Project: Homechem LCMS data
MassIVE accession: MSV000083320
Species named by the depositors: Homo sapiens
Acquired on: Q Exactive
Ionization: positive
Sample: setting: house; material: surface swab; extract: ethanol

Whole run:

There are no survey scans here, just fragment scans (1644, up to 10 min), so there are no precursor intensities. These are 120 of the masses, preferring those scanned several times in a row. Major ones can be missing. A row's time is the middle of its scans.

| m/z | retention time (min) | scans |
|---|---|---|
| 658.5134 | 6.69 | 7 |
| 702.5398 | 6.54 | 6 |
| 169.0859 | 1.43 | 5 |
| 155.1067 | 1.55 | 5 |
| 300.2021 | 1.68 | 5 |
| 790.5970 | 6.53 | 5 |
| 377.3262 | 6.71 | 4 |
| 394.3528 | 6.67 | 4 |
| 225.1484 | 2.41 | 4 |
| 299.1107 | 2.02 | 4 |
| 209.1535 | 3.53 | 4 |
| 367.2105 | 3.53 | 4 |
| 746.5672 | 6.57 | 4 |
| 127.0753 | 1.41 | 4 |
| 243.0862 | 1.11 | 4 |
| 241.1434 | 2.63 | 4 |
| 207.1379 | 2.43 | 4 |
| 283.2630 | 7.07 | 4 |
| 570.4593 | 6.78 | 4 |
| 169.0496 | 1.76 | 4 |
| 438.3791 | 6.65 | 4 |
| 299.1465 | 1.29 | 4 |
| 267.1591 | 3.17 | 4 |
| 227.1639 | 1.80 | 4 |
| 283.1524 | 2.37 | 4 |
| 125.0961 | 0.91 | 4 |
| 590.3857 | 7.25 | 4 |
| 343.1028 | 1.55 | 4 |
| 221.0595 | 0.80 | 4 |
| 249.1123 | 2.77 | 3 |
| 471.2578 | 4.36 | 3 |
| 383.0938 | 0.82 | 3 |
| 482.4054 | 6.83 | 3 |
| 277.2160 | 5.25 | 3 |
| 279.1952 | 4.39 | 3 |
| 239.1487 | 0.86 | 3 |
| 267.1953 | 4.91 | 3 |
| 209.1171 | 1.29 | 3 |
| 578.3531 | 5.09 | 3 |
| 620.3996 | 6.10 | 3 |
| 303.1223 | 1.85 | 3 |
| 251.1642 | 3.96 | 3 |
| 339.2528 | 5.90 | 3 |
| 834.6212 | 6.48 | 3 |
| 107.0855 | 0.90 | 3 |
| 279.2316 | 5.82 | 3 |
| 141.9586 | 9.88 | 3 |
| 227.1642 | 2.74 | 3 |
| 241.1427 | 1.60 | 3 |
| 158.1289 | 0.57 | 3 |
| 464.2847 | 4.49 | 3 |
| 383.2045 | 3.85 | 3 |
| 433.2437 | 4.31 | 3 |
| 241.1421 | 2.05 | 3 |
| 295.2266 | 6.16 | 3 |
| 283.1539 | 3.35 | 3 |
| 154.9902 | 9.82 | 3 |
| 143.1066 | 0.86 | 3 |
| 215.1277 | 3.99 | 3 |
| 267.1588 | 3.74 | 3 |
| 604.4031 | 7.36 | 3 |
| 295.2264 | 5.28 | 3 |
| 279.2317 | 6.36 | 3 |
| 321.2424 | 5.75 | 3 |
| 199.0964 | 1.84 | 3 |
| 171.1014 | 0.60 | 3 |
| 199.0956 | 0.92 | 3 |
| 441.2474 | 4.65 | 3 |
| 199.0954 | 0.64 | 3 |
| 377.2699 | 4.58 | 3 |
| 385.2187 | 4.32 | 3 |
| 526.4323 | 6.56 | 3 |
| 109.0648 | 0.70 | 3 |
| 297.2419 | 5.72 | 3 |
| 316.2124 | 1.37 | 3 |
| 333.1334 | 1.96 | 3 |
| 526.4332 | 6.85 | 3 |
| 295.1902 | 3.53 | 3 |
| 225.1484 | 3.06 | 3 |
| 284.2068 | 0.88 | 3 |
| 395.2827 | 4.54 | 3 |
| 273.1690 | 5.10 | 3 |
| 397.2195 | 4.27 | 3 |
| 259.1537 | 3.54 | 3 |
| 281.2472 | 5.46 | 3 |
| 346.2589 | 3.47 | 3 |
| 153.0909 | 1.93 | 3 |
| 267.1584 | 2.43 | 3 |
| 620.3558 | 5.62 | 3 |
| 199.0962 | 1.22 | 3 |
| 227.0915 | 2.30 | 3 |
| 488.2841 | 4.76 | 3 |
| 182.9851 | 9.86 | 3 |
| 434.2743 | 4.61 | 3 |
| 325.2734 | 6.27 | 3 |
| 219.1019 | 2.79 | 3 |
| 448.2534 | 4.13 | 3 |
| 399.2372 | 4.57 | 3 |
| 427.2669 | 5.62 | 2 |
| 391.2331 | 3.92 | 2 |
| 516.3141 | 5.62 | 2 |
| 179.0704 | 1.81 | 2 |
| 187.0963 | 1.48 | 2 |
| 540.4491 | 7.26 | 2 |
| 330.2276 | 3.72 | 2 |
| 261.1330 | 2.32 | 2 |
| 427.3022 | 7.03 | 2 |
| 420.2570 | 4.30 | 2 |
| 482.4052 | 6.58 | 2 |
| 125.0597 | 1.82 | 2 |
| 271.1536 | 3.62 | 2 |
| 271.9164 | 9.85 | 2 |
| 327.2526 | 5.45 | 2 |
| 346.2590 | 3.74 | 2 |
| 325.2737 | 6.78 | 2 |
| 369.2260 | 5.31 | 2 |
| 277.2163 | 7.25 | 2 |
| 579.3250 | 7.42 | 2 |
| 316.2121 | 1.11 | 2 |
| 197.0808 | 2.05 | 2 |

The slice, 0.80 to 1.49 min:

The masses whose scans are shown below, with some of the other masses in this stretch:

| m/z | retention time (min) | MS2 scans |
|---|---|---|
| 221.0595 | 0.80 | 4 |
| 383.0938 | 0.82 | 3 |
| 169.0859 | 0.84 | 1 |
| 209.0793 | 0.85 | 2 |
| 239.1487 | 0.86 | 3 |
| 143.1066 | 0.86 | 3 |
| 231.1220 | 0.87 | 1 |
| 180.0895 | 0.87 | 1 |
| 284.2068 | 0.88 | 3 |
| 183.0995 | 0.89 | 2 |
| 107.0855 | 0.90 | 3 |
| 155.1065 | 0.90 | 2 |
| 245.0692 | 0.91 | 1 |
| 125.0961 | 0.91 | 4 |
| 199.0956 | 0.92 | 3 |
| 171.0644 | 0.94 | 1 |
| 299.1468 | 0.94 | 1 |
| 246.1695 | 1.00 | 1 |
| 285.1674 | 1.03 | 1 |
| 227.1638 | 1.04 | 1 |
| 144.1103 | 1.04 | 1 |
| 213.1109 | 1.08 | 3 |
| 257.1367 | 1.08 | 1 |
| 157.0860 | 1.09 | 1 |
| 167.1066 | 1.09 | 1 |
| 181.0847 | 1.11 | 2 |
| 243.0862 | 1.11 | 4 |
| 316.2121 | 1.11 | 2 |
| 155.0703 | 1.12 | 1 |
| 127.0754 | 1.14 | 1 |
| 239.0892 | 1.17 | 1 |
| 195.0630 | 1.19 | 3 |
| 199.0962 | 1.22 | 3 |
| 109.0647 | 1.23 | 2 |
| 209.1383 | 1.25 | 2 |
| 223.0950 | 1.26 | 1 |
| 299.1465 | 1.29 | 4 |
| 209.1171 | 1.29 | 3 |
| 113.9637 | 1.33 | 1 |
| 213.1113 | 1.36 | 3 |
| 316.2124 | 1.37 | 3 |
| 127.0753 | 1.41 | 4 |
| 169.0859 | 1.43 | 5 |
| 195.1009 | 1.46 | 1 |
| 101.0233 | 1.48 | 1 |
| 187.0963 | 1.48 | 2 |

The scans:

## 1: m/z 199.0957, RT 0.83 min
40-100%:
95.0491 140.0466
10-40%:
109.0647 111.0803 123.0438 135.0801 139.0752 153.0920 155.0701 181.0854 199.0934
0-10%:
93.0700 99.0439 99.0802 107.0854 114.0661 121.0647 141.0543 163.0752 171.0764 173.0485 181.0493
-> C10H15O4+; most likely C10H14O4 as [M+H]+. No structure assigned. This scan alone may not settle the call.
Fragment ions: 93.0700 C7H9+ | 95.0491 C6H7O+ | 99.0439 C5H7O2+ | 99.0802 C6H11O+ | 107.0854 C8H11+ | 109.0647 C7H9O+ | 111.0803 C7H11O+ | 121.0647 C8H9O+ | 123.0438 C7H7O2+ | 139.0752 C8H11O2+ | 140.0466 C7H8O3+• | 141.0543 C7H9O3+ | 155.0701 C8H11O3+ | 163.0752 C10H11O2+ | 181.0854 C10H13O3+

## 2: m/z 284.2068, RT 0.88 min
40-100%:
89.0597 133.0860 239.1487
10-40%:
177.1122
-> Tentatively 3,6,9,12,15-Pentaoxaheptadecan-1-ol, CCOCCOCCOCCOCCOCCO (C12H26O6, [M+NH4]+).
Fragment ions: 89.0597 C4H9O2+ | 133.0860 C6H13O3+ | 239.1487 C10H23O6+
Chance of each structure for C12H26O6 [M+NH4]+: 3,6,9,12,15-Pentaoxaheptadecan-1-ol, CCOCCOCCOCCOCCOCCO, p=0.55 | something else, p=0.45

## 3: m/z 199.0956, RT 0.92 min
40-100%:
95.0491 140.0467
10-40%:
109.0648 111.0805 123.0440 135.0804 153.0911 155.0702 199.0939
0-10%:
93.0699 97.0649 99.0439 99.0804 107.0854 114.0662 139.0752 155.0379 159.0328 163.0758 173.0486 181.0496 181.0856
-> C10H15O4+; most likely C10H14O4 as [M+H]+. No structure assigned. This scan alone may not settle the call.
Fragment ions: 93.0699 C7H9+ | 95.0491 C6H7O+ | 99.0439 C5H7O2+ | 99.0804 C6H11O+ | 107.0854 C8H11+ | 109.0648 C7H9O+ | 111.0805 C7H11O+ | 123.0440 C7H7O2+ | 139.0752 C8H11O2+ | 140.0467 C7H8O3+• | 153.0911 C9H13O2+ | 155.0702 C8H11O3+ | 163.0758 C10H11O2+ | 181.0856 C10H13O3+

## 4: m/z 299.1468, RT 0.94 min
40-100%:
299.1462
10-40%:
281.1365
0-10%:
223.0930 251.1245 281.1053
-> C13H24NaO6+; most likely C13H24O6 as [M+Na]+. No structure assigned. This scan alone may not settle the call.
Fragment ions: 251.1245 C12H20NaO4+ | 281.1365 C13H22NaO5+ | 299.1462 C13H24NaO6+ precursor

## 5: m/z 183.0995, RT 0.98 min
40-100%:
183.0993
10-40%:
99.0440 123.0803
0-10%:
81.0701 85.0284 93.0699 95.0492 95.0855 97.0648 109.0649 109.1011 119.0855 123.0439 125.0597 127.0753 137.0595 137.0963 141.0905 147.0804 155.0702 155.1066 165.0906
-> Low-mass fragments fit 155.1066 C9H15O2+, 155.0702 C8H11O3+, 127.0753 C7H11O2+, 125.0597 C7H9O2+, 123.0439 C7H7O2+, 109.0649 C7H9O+.

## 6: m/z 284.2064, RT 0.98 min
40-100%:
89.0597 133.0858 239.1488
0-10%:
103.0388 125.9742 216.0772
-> Tentatively 3,6,9,12,15-Pentaoxaheptadecan-1-ol, CCOCCOCCOCCOCCOCCO (C12H26O6, [M+NH4]+).
Fragment ions: 89.0597 C4H9O2+ | 103.0388 C4H7O3+ | 133.0858 C6H13O3+ | 239.1488 C10H23O6+
Chance of each structure for C12H26O6 [M+NH4]+: 3,6,9,12,15-Pentaoxaheptadecan-1-ol, CCOCCOCCOCCOCCOCCO, p=0.54 | something else, p=0.46

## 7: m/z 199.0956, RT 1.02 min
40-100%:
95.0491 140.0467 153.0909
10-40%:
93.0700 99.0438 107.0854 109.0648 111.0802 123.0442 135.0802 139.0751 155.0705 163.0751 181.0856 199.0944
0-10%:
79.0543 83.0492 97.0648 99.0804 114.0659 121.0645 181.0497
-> Tentative composition C10H15O4+. This scan alone may not settle the call.
Fragment ions: 79.0543 C6H7+ | 83.0492 C5H7O+ | 93.0700 C7H9+ | 95.0491 C6H7O+ | 97.0648 C6H9O+ | 99.0438 C5H7O2+ | 99.0804 C6H11O+ | 107.0854 C8H11+ | 109.0648 C7H9O+ | 111.0802 C7H11O+ | 121.0645 C8H9O+ | 123.0442 C7H7O2+ | 139.0751 C8H11O2+ | 140.0467 C7H8O3+• | 153.0909 C9H13O2+ | 155.0705 C8H11O3+ | 163.0751 C10H11O2+ | 181.0856 C10H13O3+ | 199.0944 C10H15O4+ precursor

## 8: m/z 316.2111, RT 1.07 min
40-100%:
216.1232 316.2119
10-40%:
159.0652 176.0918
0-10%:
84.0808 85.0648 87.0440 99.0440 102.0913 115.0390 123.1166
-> Tentatively COC(=O)CCC(=O)OCCN1C(C)(C)CC(O)CC1(C)C (C16H29NO5, [M+H]+).
Fragment ions: 84.0808 C5H10N+ | 85.0648 C5H9O+ | 87.0440 C4H7O2+ | 99.0440 C5H7O2+ | 102.0913 C5H12NO+ | 115.0390 C5H7O3+ | 159.0652 C7H11O4+ | 176.0918 C7H14NO4+ | 216.1232 C10H18NO4+ | 316.2119 C16H30NO5+ precursor
Chance of each structure for C16H29NO5 [M+H]+: COC(=O)CCC(=O)OCCN1C(C)(C)CC(O)CC1(C)C, p=0.66 | C=C(CC(=O)OC)OOCCN1C(C)(C)CC(O)CC1(C)C, p=0.06 | COC(=O)CCC(=O)OCCN1C(C)(C)CCC(O)C1(C)C, p=0.03 | something else, p=0.25

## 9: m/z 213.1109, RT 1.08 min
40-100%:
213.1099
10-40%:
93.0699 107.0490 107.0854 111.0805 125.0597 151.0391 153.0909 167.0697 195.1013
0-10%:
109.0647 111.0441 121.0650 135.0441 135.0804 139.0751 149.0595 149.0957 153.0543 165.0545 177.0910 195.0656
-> Mass differences fit H2O to 195.1013, C2H6O to 167.0697, C2H4O2 to 153.0909, CH2O2 + H2O to 149.0957. Low-mass fragments fit 153.0543 C8H9O3+, 125.0597 C7H9O2+, 121.0650 C8H9O+, 111.0805 C7H11O+, 111.0441 C6H7O2+, 109.0647 C7H9O+, 107.0854 C8H11+, 107.0490 C7H7O+, 93.0699 C7H9+.

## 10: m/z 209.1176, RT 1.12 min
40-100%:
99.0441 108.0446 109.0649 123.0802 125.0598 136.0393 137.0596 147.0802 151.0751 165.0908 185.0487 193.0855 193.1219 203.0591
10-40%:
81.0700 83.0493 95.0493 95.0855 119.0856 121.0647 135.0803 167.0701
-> Tentative composition C12H17O3+.
Fragment ions: 81.0700 C6H9+ | 83.0493 C5H7O+ | 95.0493 C6H7O+ | 95.0855 C7H11+ | 99.0441 C5H7O2+ | 109.0649 C7H9O+ | 119.0856 C9H11+ | 121.0647 C8H9O+ | 125.0598 C7H9O2+ | 137.0596 C8H9O2+ | 147.0802 C10H11O+ | 151.0751 C9H11O2+ | 165.0908 C10H13O2+ | 167.0701 C9H11O3+ | 193.0855 C11H13O3+

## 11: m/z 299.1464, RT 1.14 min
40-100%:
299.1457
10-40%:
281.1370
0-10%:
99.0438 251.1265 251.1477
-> Tentative composition C13H24NaO6+.
Fragment ions: 99.0438 C5H7O2+ | 251.1477 C11H23O6+ | 281.1370 C13H22NaO5+ | 299.1457 C13H24NaO6+ precursor

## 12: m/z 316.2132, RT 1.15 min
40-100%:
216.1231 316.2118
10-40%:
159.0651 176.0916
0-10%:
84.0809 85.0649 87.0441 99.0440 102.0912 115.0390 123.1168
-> Tentatively COC(=O)CCC(=O)OCCN1C(C)(C)CC(O)CC1(C)C (C16H29NO5, [M+H]+).
Fragment ions: 84.0809 C5H10N+ | 85.0649 C5H9O+ | 87.0441 C4H7O2+ | 99.0440 C5H7O2+ | 102.0912 C5H12NO+ | 115.0390 C5H7O3+ | 123.1168 C9H15+ | 159.0651 C7H11O4+ | 176.0916 C7H14NO4+ | 216.1231 C10H18NO4+ | 316.2118 C16H30NO5+ precursor
Chance of each structure for C16H29NO5 [M+H]+: COC(=O)CCC(=O)OCCN1C(C)(C)CC(O)CC1(C)C, p=0.66 | C=C(CC(=O)OC)OOCCN1C(C)(C)CC(O)CC1(C)C, p=0.06 | COC(=O)CCC(=O)OCCN1C(C)(C)CCC(O)C1(C)C, p=0.03 | something else, p=0.25

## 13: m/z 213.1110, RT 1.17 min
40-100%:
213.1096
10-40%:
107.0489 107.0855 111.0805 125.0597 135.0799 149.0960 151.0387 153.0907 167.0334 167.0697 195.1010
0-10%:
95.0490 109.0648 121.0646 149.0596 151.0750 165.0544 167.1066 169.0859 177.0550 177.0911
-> Mass differences fit H2O to 195.1010, C2H6O to 167.0697, C2H4O2 to 153.0907, CH2O2 + H2O to 149.0960. Low-mass fragments fit 149.0960 C10H13O+, 125.0597 C7H9O2+, 121.0646 C8H9O+, 111.0805 C7H11O+, 109.0648 C7H9O+, 107.0855 C8H11+, 107.0489 C7H7O+, 95.0490 C6H7O+.

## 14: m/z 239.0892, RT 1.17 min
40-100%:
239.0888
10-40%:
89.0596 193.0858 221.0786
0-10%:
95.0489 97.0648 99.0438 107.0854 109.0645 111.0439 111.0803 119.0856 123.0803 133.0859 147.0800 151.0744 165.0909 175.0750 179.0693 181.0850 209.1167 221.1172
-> C10H16NaO5+; most likely C10H16O5 as [M+Na]+. No structure assigned.
Fragment ions: 89.0596 C4H9O2+ | 95.0489 C6H7O+ | 97.0648 C6H9O+ | 99.0438 C5H7O2+ | 107.0854 C8H11+ | 109.0645 C7H9O+ | 111.0439 C6H7O2+ | 111.0803 C7H11O+ | 119.0856 C9H11+ | 133.0859 C6H13O3+ | 147.0800 C10H11O+ | 151.0744 C9H11O2+ | 165.0909 C10H13O2+ | 179.0693 C10H11O3+ | 181.0850 C10H13O3+ | 221.0786 C10H14NaO4+ | 239.0888 C10H16NaO5+ precursor

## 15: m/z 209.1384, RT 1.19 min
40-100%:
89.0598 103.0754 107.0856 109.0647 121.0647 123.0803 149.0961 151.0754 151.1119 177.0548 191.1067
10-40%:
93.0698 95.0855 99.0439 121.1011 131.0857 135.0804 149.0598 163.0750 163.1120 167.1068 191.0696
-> The ion is C9H21O5+.

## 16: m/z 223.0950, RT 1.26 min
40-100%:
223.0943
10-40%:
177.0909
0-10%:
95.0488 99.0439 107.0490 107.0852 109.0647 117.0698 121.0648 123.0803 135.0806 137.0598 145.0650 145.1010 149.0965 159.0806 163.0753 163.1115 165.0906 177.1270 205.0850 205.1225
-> C10H16NaO4+; most likely C10H16O4 as [M+Na]+. No structure assigned. This scan alone may not settle the call.
Fragment ions: 95.0488 C6H7O+ | 99.0439 C5H7O2+ | 107.0490 C7H7O+ | 107.0852 C8H11+ | 109.0647 C7H9O+ | 117.0698 C9H9+ | 121.0648 C8H9O+ | 137.0598 C8H9O2+ | 145.0650 C10H9O+ | 149.0965 C10H13O+ | 163.0753 C10H11O2+ | 165.0906 C10H13O2+ | 223.0943 C10H16NaO4+ precursor

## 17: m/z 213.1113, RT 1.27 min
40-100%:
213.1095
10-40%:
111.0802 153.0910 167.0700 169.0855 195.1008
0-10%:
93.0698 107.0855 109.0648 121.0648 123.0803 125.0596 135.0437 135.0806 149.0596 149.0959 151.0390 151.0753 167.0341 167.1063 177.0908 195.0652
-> Mass differences fit H2O to 195.1008, 2 H2O to 177.0908, C2H6O to 167.0700, C2H4O2 to 153.0910. Low-mass fragments fit 149.0959 C10H13O+, 125.0596 C7H9O2+, 121.0648 C8H9O+, 111.0802 C7H11O+, 109.0648 C7H9O+, 107.0855 C8H11+, 93.0698 C7H9+.

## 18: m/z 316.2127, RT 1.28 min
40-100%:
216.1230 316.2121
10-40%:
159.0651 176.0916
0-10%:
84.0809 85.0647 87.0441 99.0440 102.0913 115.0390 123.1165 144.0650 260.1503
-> Tentatively COC(=O)CCC(=O)OCCN1C(C)(C)CC(O)CC1(C)C (C16H29NO5, [M+H]+).
Fragment ions: 85.0647 C5H9O+ | 87.0441 C4H7O2+ | 99.0440 C5H7O2+ | 102.0913 C5H12NO+ | 115.0390 C5H7O3+ | 159.0651 C7H11O4+ | 176.0916 C7H14NO4+ | 216.1230 C10H18NO4+ | 260.1503 C12H22NO5+ | 316.2121 C16H30NO5+ precursor
Chance of each structure for C16H29NO5 [M+H]+: COC(=O)CCC(=O)OCCN1C(C)(C)CC(O)CC1(C)C, p=0.65 | C=C(CC(=O)OC)OOCCN1C(C)(C)CC(O)CC1(C)C, p=0.06 | COC(=O)CCC(=O)OCCN1C(C)(C)CCC(O)C1(C)C, p=0.03 | something else, p=0.26

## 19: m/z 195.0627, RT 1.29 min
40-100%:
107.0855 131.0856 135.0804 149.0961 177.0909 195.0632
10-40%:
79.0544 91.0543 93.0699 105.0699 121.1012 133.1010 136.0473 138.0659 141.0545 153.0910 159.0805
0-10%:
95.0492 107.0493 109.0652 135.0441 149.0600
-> Tentative composition C8H12NaO4+.

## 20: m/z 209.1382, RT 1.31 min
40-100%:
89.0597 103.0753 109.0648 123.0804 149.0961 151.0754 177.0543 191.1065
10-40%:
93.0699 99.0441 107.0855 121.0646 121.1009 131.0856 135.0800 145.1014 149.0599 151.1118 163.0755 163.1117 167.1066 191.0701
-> The ion is C9H21O5+.

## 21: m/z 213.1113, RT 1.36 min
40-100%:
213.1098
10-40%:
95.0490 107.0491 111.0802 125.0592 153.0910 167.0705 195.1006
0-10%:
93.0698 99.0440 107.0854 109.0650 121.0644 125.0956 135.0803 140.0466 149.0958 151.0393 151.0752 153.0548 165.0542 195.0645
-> Mass differences fit H2O to 195.1006, C2H6O to 167.0705, C2H4O2 to 153.0910, CH2O2 + H2O to 149.0958. Low-mass fragments fit 167.0705 C9H11O3+, 153.0548 C8H9O3+, 149.0958 C10H13O+, 111.0802 C7H11O+, 109.0650 C7H9O+, 107.0854 C8H11+, 107.0491 C7H7O+, 99.0440 C5H7O2+, 95.0490 C6H7O+, 93.0698 C7H9+.

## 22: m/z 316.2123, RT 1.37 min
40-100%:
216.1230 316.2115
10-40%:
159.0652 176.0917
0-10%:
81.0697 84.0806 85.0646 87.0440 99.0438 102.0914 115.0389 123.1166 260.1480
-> Tentatively COC(=O)CCC(=O)OCCN1C(C)(C)CC(O)CC1(C)C (C16H29NO5, [M+H]+).
Fragment ions: 84.0806 C5H10N+ | 85.0646 C5H9O+ | 87.0440 C4H7O2+ | 99.0438 C5H7O2+ | 102.0914 C5H12NO+ | 115.0389 C5H7O3+ | 123.1166 C9H15+ | 159.0652 C7H11O4+ | 176.0917 C7H14NO4+ | 216.1230 C10H18NO4+ | 316.2115 C16H30NO5+ precursor
Chance of each structure for C16H29NO5 [M+H]+: COC(=O)CCC(=O)OCCN1C(C)(C)CC(O)CC1(C)C, p=0.66 | C=C(CC(=O)OC)OOCCN1C(C)(C)CC(O)CC1(C)C, p=0.06 | COC(=O)CCC(=O)OCCN1C(C)(C)CCC(O)C1(C)C, p=0.03 | something else, p=0.25

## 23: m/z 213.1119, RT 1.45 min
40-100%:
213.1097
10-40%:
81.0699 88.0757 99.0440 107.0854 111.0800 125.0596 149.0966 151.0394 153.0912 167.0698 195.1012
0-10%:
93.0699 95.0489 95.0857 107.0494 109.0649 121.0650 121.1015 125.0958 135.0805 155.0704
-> Mass differences fit H2O to 195.1012, C2H6O to 167.0698, C2H4O2 to 153.0912, CH2O2 + H2O to 149.0966. Low-mass fragments fit 155.0704 C8H11O3+, 153.0912 C9H13O2+, 149.0966 C10H13O+, 125.0596 C7H9O2+, 121.0650 C8H9O+, 109.0649 C7H9O+, 107.0854 C8H11+, 107.0494 C7H7O+, 99.0440 C5H7O2+, 95.0857 C7H11+, 95.0489 C6H7O+, 93.0699 C7H9+, 88.0757 C4H10NO+, 81.0699 C6H9+.

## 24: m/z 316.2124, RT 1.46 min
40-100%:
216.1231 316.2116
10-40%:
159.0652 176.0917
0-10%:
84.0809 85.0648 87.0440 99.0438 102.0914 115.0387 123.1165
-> Tentatively COC(=O)CCC(=O)OCCN1C(C)(C)CC(O)CC1(C)C (C16H29NO5, [M+H]+).
Fragment ions: 84.0809 C5H10N+ | 85.0648 C5H9O+ | 87.0440 C4H7O2+ | 99.0438 C5H7O2+ | 102.0914 C5H12NO+ | 115.0387 C5H7O3+ | 123.1165 C9H15+ | 159.0652 C7H11O4+ | 176.0917 C7H14NO4+ | 216.1231 C10H18NO4+ | 316.2116 C16H30NO5+ precursor
Chance of each structure for C16H29NO5 [M+H]+: COC(=O)CCC(=O)OCCN1C(C)(C)CC(O)CC1(C)C, p=0.66 | C=C(CC(=O)OC)OOCCN1C(C)(C)CC(O)CC1(C)C, p=0.06 | COC(=O)CCC(=O)OCCN1C(C)(C)CCC(O)C1(C)C, p=0.03 | something else, p=0.25

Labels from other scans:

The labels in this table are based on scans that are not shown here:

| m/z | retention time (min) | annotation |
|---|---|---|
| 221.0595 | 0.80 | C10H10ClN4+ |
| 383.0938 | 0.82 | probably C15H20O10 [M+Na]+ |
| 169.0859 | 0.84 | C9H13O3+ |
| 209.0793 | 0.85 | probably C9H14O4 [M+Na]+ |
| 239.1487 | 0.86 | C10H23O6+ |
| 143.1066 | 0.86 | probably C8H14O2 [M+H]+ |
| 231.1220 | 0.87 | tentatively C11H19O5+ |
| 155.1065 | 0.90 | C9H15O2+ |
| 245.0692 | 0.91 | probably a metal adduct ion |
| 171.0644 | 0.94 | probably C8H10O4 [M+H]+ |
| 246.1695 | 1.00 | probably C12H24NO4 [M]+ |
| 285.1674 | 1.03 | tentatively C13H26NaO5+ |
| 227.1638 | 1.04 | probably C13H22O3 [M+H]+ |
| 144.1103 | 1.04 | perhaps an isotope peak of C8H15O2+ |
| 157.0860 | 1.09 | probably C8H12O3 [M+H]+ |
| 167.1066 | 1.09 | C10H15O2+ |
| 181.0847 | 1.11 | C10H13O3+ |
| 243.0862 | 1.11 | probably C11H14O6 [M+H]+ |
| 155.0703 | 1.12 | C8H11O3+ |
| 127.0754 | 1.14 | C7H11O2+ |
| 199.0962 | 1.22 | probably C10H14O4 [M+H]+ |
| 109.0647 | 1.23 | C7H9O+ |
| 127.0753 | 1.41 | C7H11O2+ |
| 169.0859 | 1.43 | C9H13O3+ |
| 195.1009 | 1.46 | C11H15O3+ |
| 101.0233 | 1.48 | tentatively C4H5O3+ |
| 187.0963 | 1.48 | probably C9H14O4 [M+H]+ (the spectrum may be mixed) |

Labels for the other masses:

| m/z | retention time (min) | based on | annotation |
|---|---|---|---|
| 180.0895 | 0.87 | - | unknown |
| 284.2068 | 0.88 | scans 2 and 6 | tentatively 3,6,9,12,15-Pentaoxaheptadecan-1-ol, C12H26O6 [M+NH4]+, usually a lab contaminant |
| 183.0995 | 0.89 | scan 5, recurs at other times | unknown (perhaps background, or a peak's tail) |
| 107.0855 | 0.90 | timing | probably [M+H-2H2O]+ of the molecule that gives 143.1066 (C8H14O2) |
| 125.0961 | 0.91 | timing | probably [M+H-H2O]+ of the molecule that gives 143.1066 (C8H14O2) |
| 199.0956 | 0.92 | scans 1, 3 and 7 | probably C10H14O4 [M+H]+ |
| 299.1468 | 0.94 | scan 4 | probably C13H24O6 [M+Na]+ |
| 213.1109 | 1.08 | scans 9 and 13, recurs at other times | unknown (perhaps background, or a peak's tail) |
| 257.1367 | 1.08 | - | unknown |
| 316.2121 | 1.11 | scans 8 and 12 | tentatively COC(=O)CCC(=O)OCCN1C(C)(C)CC(O)CC1(C)C, C16H29NO5 [M+H]+, usually a lab contaminant |
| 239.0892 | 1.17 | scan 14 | probably C10H16O5 [M+Na]+ |
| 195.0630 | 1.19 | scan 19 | tentatively C8H12NaO4+ |
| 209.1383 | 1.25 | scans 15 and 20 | probably C9H21O5+ |
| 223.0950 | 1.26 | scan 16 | probably C10H16O4 [M+Na]+ |
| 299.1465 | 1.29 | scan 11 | tentatively C13H24NaO6+ |
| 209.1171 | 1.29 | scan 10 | tentatively C12H17O3+ |
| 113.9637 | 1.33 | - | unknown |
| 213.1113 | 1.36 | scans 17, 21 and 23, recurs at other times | unknown (perhaps background, or a peak's tail) |
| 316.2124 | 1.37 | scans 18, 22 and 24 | tentatively COC(=O)CCC(=O)OCCN1C(C)(C)CC(O)CC1(C)C, C16H29NO5 [M+H]+, usually a lab contaminant |

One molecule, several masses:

- At 0.86 min, 3 masses probably come from one molecule, C8H14O2: 143.1066 [M+H]+, 125.0961 [M+H-H2O]+ and 107.0855 [M+H-2H2O]+.